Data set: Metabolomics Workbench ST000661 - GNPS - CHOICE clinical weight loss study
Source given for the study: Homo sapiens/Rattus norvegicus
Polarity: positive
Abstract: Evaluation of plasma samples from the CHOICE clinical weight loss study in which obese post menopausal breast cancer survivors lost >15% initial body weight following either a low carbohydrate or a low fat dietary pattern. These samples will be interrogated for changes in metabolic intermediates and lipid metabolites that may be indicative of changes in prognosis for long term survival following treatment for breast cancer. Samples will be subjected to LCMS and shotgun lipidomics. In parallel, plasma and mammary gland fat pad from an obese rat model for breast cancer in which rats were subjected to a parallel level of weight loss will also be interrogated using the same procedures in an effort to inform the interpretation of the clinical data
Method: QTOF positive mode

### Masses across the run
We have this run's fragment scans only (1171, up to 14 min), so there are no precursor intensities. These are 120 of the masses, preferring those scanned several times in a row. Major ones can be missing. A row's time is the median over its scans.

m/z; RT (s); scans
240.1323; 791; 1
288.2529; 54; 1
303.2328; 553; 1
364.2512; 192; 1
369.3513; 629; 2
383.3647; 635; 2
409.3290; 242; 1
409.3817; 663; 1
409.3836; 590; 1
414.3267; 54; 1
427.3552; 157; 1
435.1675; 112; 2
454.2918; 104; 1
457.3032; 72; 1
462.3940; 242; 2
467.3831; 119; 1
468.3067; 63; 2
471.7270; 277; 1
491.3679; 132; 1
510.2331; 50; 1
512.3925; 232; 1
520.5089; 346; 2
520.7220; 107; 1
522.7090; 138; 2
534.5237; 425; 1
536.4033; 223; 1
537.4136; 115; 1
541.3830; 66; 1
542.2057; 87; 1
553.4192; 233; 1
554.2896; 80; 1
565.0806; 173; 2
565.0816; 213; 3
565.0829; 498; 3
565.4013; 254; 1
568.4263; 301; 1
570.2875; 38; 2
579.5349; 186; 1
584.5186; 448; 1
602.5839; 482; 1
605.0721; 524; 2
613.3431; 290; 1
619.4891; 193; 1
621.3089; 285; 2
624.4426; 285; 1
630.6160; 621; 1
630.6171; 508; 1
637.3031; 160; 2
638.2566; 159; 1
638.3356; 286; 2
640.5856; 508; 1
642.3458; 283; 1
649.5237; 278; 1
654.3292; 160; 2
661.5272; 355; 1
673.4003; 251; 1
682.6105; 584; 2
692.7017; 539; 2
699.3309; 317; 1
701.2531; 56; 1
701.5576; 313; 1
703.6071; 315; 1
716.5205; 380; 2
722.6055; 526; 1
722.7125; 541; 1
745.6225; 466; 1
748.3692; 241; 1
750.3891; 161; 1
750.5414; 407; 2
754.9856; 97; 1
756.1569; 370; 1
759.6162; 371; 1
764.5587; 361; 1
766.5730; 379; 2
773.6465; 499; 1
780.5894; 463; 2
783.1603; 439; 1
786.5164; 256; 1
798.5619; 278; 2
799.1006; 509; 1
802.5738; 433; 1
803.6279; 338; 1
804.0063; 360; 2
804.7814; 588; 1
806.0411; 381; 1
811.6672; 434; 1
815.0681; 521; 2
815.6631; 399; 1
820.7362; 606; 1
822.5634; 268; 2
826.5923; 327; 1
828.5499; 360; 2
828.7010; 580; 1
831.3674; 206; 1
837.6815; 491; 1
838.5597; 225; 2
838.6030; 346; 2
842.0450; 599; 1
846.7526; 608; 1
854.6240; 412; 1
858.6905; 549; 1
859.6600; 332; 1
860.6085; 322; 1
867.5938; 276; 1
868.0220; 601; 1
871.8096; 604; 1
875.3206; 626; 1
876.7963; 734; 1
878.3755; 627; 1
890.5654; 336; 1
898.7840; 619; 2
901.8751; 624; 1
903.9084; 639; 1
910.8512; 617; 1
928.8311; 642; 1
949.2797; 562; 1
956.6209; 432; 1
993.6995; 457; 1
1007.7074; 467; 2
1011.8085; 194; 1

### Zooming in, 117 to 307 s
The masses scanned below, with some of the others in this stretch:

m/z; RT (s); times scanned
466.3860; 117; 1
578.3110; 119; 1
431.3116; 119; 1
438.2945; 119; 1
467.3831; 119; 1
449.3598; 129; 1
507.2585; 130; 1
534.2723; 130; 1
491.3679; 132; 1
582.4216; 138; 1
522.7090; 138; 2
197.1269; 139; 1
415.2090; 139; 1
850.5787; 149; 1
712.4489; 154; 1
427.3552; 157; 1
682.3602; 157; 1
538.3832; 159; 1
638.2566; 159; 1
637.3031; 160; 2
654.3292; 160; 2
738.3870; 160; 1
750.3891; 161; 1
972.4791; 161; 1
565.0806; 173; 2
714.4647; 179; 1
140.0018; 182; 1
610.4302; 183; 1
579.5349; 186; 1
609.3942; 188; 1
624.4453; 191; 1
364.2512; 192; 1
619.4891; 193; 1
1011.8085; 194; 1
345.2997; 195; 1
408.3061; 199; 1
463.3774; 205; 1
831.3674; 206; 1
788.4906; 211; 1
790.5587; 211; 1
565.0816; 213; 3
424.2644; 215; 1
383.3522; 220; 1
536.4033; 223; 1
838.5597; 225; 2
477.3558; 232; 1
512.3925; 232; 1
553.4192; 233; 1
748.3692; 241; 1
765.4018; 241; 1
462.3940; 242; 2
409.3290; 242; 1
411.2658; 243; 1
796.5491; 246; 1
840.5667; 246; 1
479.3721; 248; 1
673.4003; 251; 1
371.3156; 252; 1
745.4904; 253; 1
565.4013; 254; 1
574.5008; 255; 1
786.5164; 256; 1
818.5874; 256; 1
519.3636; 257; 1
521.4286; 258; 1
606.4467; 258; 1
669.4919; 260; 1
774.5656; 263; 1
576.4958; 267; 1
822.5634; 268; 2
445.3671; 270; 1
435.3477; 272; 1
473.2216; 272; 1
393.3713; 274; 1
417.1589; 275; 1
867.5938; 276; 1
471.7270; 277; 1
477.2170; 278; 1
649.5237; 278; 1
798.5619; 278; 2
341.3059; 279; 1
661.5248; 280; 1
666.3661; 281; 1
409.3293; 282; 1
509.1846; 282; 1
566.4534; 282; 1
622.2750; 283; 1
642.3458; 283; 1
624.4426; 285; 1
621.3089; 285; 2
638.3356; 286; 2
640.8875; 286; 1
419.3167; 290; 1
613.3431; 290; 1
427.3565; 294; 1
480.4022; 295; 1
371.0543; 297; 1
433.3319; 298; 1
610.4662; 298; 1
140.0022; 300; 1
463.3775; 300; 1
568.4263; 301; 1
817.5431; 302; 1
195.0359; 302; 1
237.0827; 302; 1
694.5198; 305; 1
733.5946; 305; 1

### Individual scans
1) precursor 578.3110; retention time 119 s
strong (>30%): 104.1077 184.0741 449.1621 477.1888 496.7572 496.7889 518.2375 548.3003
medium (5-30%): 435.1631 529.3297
Mass differences fit CH2O to 548.3003. By mass alone: 104.1077 C5H14NO+. Possible markers: 104.1077 (choline). No confident formula. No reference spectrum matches.

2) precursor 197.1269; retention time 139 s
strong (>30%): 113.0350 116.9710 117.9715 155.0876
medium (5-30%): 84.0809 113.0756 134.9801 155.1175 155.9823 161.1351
Mass differences fit C2H2O to 155.1175. By mass alone: 84.0809 C5H10N+. No confident formula. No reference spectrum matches.

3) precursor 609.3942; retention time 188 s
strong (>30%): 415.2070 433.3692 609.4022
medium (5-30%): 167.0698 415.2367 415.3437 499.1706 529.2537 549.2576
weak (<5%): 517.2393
Tentative formulas, best first: C29H57N2O11+ 0.13. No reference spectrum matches.

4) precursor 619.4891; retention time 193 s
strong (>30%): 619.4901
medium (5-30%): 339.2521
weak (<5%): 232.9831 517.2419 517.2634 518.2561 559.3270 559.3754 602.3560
Tentative composition C36H68NaO6+. A better scan would help confirm this.

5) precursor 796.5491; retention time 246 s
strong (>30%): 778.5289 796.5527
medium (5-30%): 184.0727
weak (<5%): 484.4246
Tentative composition C44H79NO9P+.

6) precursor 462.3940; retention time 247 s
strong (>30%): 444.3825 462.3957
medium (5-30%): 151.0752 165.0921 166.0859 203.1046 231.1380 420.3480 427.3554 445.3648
Tentative composition C29H52NO3+.

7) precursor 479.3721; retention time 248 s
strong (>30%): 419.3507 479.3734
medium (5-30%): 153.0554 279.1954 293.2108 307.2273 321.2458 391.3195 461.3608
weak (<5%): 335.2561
C29H51O5+; most likely C29H50O5 as [M+H]+. No structure assigned.

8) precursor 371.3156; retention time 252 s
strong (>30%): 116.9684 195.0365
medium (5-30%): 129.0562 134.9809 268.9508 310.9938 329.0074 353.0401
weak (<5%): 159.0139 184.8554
Composition C22H43O4+; not identified further. A better scan would help confirm this. Much of the strong signal is not assigned to this ion.

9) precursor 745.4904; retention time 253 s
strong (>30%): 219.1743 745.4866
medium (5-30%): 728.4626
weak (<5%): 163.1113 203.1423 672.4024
Tentatively CC(C)(C)c1cc(Cn2c(=O)n(Cc3cc(C(C)(C)C)c(O)c(C(C)(C)C)c3)c(=O)n(Cc3cc(C(C)(C)C)c(O)c(C(C)(C)C)c3)c2=O)ccc1O (C44H61N3O6, [M+NH4]+). Likely class: Benzene and substituted derivatives.
Candidates for C44H61N3O6 [M+NH4]+, with the chance of each:
- CC(C)(C)c1cc(Cn2c(=O)n(Cc3cc(C(C)(C)C)c(O)c(C(C)(C)C)c3)c(=O)n(Cc3cc(C(C)(C)C)c(O)c(C(C)(C)C)c3)c2=O)ccc1O: 0.67
- other: 0.33

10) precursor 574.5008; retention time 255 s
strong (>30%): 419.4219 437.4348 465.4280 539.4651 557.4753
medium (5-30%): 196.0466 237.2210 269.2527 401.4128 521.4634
Mass differences fit NH3 to 557.4753, H2O + NH3 to 539.4651. No confident formula. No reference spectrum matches.

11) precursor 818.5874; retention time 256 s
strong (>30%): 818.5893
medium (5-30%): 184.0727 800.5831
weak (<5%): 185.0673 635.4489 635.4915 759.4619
Tentative composition C44H85NO10P+. Likely class: Glycerophospholipids. A better scan would help confirm this.

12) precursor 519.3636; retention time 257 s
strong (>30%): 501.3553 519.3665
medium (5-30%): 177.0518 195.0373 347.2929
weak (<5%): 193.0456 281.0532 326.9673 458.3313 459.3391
Mass differences fit H2O to 501.3553. Tentative composition C29H52NaO6+.
Candidates for C29H52O6 [M+Na]+, with the chance of each:
- CCCCCCCCCCCCCCCCC(O)CC1CC(O)CC2(CC3OC(=O)CCC3O2)O1 (in silico): 0.17
- other: 0.83

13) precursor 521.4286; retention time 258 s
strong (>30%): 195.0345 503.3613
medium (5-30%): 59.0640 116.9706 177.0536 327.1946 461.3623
Reads as siloxane background ion. A better scan would help confirm this.

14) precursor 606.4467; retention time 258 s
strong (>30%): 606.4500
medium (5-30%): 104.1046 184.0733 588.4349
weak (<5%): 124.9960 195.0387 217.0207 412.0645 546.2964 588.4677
C32H65NO7P+; most likely C32H64NO7P as [M+H]+. No structure assigned. Likely class: Glycerophospholipids. A better scan would help confirm this.

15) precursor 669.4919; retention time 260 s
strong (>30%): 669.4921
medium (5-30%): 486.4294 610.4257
Composition C35H71N2NaO6P+; not identified further. Another ion of the same compound would help confirm this.

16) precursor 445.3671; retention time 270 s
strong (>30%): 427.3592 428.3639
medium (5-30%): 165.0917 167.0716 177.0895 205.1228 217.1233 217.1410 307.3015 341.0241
Mass differences fit H2O to 427.3592. By mass alone: 165.0917 C10H13O2+. Tentative formulas, best first: C29H49O3+ 0.95. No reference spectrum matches.

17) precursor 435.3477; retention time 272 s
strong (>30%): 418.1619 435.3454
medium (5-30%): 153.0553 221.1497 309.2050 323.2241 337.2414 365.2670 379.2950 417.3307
Tentative composition C27H47O4+. A better scan would help confirm this.

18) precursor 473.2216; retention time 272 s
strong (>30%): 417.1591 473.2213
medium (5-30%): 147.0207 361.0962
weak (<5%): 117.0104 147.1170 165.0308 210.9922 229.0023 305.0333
Mass differences fit C4H8 to 417.1591. Tentative formulas, best first: C23H39O6P2+ 0.12. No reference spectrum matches.

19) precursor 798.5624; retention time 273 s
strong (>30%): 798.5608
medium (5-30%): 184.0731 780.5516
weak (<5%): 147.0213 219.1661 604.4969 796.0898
Mass differences fit H2O to 780.5516. Tentatively the lipid PC 36:4;O (C44H80NO9P, [M+H]+).

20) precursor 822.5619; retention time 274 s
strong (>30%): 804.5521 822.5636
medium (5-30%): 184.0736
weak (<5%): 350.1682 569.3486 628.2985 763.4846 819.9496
Mass differences fit H2O to 804.5521. Probably PC 38:6;O, C46H80NO9P, as [M+H]+.

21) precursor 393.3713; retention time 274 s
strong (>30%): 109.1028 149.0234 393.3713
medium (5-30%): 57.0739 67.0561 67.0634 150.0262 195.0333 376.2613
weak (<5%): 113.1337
Tentative composition C26H49O2+. A better scan would help confirm this. Much of the strong signal is not assigned to this ion.

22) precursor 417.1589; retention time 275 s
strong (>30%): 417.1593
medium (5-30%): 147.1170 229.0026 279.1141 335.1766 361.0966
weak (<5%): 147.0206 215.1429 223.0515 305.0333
Mass differences fit C4H8 to 361.0966. C19H31O6P2+; most likely C19H30O6P2 as [M+H]+. No structure assigned.
Candidates for C19H30O6P2 [M+H]+, with the chance of each:
- CC(C)(C)c1ccc(OP2OCC3(COP(O)OC3)CO2)c(C(C)(C)C)c1: 0.11
- other: 0.89

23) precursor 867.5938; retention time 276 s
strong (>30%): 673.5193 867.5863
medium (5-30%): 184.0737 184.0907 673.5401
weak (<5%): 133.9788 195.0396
Tentatively the lipid PC 40:6;O2 (C48H84NO10P, [M+H]+). What was isolated is the M+1 isotope of that ion.

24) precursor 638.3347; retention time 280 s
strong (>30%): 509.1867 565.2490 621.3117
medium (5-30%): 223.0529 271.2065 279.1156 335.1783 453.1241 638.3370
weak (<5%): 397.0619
Mass differences fit NH3 to 621.3117. Tentative composition C33H54NO7P2+.
Candidates for C33H50O7P2 [M+NH4]+, with the chance of each:
- CC(C)(C)c1ccc(OP2OCC3(CO2)COP(=O)(Oc2ccc(C(C)(C)C)cc2C(C)(C)C)OC3)c(C(C)(C)C)c1: 0.39
- other: 0.61

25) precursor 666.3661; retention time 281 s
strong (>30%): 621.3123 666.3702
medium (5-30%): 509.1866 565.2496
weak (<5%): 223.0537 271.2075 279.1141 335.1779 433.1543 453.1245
Mass differences fit C2H7N to 621.3123. Tentative formulas, best first: C35H58NO7P2+ 0.20. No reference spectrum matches.

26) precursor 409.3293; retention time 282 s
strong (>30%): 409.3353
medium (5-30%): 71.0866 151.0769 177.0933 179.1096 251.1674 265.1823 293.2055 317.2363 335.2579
No confident formula. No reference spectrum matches.

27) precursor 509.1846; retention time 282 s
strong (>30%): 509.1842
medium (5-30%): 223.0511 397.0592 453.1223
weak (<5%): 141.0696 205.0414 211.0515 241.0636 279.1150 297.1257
Reads as metal adduct ion.

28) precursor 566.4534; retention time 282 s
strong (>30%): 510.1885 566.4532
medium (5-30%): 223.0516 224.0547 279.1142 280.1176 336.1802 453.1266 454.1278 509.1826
Tentative composition C30H65NO6P+.

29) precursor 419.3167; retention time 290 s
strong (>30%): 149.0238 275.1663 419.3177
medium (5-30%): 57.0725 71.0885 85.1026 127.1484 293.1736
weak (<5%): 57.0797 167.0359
Tentative composition C26H43O4+. A better scan would help confirm this.
Candidates for C26H42O4 [M+H]+, with the chance of each:
- Diisononyl phthalate, CC(C)CCCCCCOC(=O)c1ccccc1C(=O)OCCCCCCC(C)C: 0.18
- other: 0.82

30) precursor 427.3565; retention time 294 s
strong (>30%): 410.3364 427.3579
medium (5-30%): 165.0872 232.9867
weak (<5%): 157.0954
Tentative composition C29H47O2+. A better scan would help confirm this.

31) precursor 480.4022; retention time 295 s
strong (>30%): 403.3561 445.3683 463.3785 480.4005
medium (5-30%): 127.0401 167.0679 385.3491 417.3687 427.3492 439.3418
Mass differences fit NH3 to 463.3785, H2O + NH3 to 445.3683. Tentative formulas, best first: C29H54NO4+ 0.80. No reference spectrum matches.

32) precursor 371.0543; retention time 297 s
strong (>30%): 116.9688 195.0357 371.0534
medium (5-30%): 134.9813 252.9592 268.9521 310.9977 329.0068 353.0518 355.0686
Reads as metal adduct ion.

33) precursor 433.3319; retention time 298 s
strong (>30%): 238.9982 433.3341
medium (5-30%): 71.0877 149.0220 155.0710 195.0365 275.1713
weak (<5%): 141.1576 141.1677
Composition C27H45O4+; not identified further. A better scan would help confirm this.

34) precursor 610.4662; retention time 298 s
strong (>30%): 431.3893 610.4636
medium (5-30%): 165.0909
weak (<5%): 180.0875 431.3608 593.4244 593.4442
[M+NH4]+ of C35H60O7; a weak lead is Cc1c(C)c2c(c(C)c1OC1OC(CO)C(O)C(O)C1O)CCC(C)(CCCC(C)CCCC(C)CCCC(C)C)O2 or something close to it. Likely class: Prenol lipids.

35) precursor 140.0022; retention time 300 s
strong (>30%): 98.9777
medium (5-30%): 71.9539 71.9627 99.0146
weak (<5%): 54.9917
Reads as inorganic or metal-containing ion.

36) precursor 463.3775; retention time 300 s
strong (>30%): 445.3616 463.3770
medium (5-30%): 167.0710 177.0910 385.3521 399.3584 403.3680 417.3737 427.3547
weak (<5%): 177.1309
Mass differences fit CH2O2 to 417.3737. Tentative composition C29H51O4+. A better scan would help confirm this.

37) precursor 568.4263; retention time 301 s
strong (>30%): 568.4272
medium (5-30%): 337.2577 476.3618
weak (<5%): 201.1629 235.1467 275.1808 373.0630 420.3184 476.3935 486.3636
No confident formula. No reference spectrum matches.

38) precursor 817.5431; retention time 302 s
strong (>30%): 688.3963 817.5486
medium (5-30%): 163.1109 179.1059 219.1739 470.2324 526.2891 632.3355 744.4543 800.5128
Tentative composition C46H78N2O8P+. Another ion of the same compound would help confirm this.

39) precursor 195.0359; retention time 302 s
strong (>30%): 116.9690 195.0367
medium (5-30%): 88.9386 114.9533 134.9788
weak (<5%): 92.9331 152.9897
Reads as inorganic or metal-containing ion.

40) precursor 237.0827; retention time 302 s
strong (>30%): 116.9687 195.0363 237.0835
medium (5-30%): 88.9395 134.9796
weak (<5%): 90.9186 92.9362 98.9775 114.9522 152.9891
Reads as inorganic or metal-containing ion.

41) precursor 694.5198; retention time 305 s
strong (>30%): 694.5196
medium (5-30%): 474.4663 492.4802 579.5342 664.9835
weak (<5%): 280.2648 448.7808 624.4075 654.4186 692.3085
Tentative formulas, best first: C38H73NNaO8+ 0.14. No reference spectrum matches.

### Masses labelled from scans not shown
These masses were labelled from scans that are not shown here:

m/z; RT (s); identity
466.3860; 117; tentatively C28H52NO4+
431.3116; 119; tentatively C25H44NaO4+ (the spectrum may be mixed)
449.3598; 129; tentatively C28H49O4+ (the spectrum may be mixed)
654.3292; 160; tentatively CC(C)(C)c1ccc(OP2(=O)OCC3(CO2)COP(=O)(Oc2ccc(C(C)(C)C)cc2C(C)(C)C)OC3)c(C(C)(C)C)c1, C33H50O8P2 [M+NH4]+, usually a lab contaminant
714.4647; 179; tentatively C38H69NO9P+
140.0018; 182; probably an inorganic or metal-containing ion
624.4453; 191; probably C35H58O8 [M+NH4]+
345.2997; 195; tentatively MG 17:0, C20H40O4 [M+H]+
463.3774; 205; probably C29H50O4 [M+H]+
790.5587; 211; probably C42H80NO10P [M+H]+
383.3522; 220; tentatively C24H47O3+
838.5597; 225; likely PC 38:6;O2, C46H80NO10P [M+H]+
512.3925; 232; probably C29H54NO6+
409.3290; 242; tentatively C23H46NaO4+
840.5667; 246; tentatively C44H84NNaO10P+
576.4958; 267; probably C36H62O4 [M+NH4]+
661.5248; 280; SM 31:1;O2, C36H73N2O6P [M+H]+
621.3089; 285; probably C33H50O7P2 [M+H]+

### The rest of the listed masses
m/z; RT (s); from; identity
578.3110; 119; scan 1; not assigned
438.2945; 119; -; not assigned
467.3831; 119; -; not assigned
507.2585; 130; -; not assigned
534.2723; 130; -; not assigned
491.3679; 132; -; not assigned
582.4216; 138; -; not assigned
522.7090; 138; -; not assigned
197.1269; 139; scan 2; not assigned
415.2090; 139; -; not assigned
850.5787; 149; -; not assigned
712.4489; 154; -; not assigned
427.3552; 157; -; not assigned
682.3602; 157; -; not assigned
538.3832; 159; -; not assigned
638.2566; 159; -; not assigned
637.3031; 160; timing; probably [M+H]+ of the molecule that gives 654.3292 (C33H50O8P2), usually a lab contaminant
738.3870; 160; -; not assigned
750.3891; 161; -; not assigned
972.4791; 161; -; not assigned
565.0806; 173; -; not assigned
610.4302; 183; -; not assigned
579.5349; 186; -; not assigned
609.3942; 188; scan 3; not assigned
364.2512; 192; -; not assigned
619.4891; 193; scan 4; tentatively C36H68NaO6+
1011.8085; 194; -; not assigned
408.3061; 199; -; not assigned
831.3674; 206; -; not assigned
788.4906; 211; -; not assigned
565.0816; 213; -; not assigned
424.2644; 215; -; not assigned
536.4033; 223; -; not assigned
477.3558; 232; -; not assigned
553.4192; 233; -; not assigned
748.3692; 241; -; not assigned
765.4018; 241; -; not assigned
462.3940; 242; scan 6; tentatively C29H52NO3+
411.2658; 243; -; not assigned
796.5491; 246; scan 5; tentatively C44H79NO9P+
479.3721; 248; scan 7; probably C29H50O5 [M+H]+
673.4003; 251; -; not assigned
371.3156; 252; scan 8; probably C22H43O4+ (the spectrum may be mixed)
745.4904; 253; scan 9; tentatively CC(C)(C)c1cc(Cn2c(=O)n(Cc3cc(C(C)(C)C)c(O)c(C(C)(C)C)c3)c(=O)n(Cc3cc(C(C)(C)C)c(O)c(C(C)(C)C)c3)c2=O)ccc1O, C44H61N3O6 [M+NH4]+, usually a lab contaminant
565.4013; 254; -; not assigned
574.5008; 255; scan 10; not assigned
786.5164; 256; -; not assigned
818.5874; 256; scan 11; tentatively C44H85NO10P+
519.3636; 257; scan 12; tentatively C29H52NaO6+
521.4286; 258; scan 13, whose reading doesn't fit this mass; not assigned
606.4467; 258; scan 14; probably C32H64NO7P [M+H]+
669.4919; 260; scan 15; probably C35H71N2NaO6P+
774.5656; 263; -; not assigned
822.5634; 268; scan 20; likely PC 38:6;O, C46H80NO9P [M+H]+
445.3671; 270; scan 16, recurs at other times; not assigned (perhaps background, or a peak's tail)
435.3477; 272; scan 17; tentatively C27H47O4+
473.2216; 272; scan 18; not assigned
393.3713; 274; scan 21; tentatively C26H49O2+ (the spectrum may be mixed)
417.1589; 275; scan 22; probably C19H30O6P2 [M+H]+
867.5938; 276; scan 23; perhaps an isotope peak of C48H85NO10P+
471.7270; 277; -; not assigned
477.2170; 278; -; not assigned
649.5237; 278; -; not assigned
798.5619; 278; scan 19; tentatively PC 36:4;O, C44H80NO9P [M+H]+
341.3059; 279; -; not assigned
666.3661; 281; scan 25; not assigned
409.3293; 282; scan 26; not assigned
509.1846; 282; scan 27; probably a metal adduct ion
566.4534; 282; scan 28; tentatively C30H65NO6P+
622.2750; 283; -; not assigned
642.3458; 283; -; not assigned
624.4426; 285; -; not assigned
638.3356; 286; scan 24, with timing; probably [M+NH4]+ of the molecule that gives 621.3089 (C33H50O7P2)
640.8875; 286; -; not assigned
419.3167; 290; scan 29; tentatively C26H43O4+
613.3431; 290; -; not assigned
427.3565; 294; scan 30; tentatively C29H47O2+
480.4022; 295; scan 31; not assigned
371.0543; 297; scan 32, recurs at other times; probably a metal adduct ion (perhaps background, or a peak's tail)
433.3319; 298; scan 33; probably C27H45O4+
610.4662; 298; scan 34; tentatively Cc1c(C)c2c(c(C)c1OC1OC(CO)C(O)C(O)C1O)CCC(C)(CCCC(C)CCCC(C)CCCC(C)C)O2 or an isomer, C35H60O7 [M+NH4]+
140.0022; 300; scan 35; probably an inorganic or metal-containing ion
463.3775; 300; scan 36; tentatively C29H51O4+
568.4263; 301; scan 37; not assigned
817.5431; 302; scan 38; tentatively C46H78N2O8P+
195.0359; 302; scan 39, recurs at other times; probably an inorganic or metal-containing ion (perhaps background, or a peak's tail)
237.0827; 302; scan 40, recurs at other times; probably an inorganic or metal-containing ion (perhaps background, or a peak's tail)
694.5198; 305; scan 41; not assigned
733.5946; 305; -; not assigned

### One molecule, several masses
- At 160 s, 2 masses probably come from one molecule, tentatively CC(C)(C)c1ccc(OP2(=O)OCC3(CO2)COP(=O)(Oc2ccc(C(C)(C)C)cc2C(C)(C)C)OC3)c(C(C)(C)C)c1 (C33H50O8P2), usually a lab contaminant: 654.3292 [M+NH4]+ and 637.3031 [M+H]+.
- At 285 s, 2 masses probably come from one molecule, C33H50O7P2: 621.3089 [M+H]+ and 638.3356 [M+NH4]+.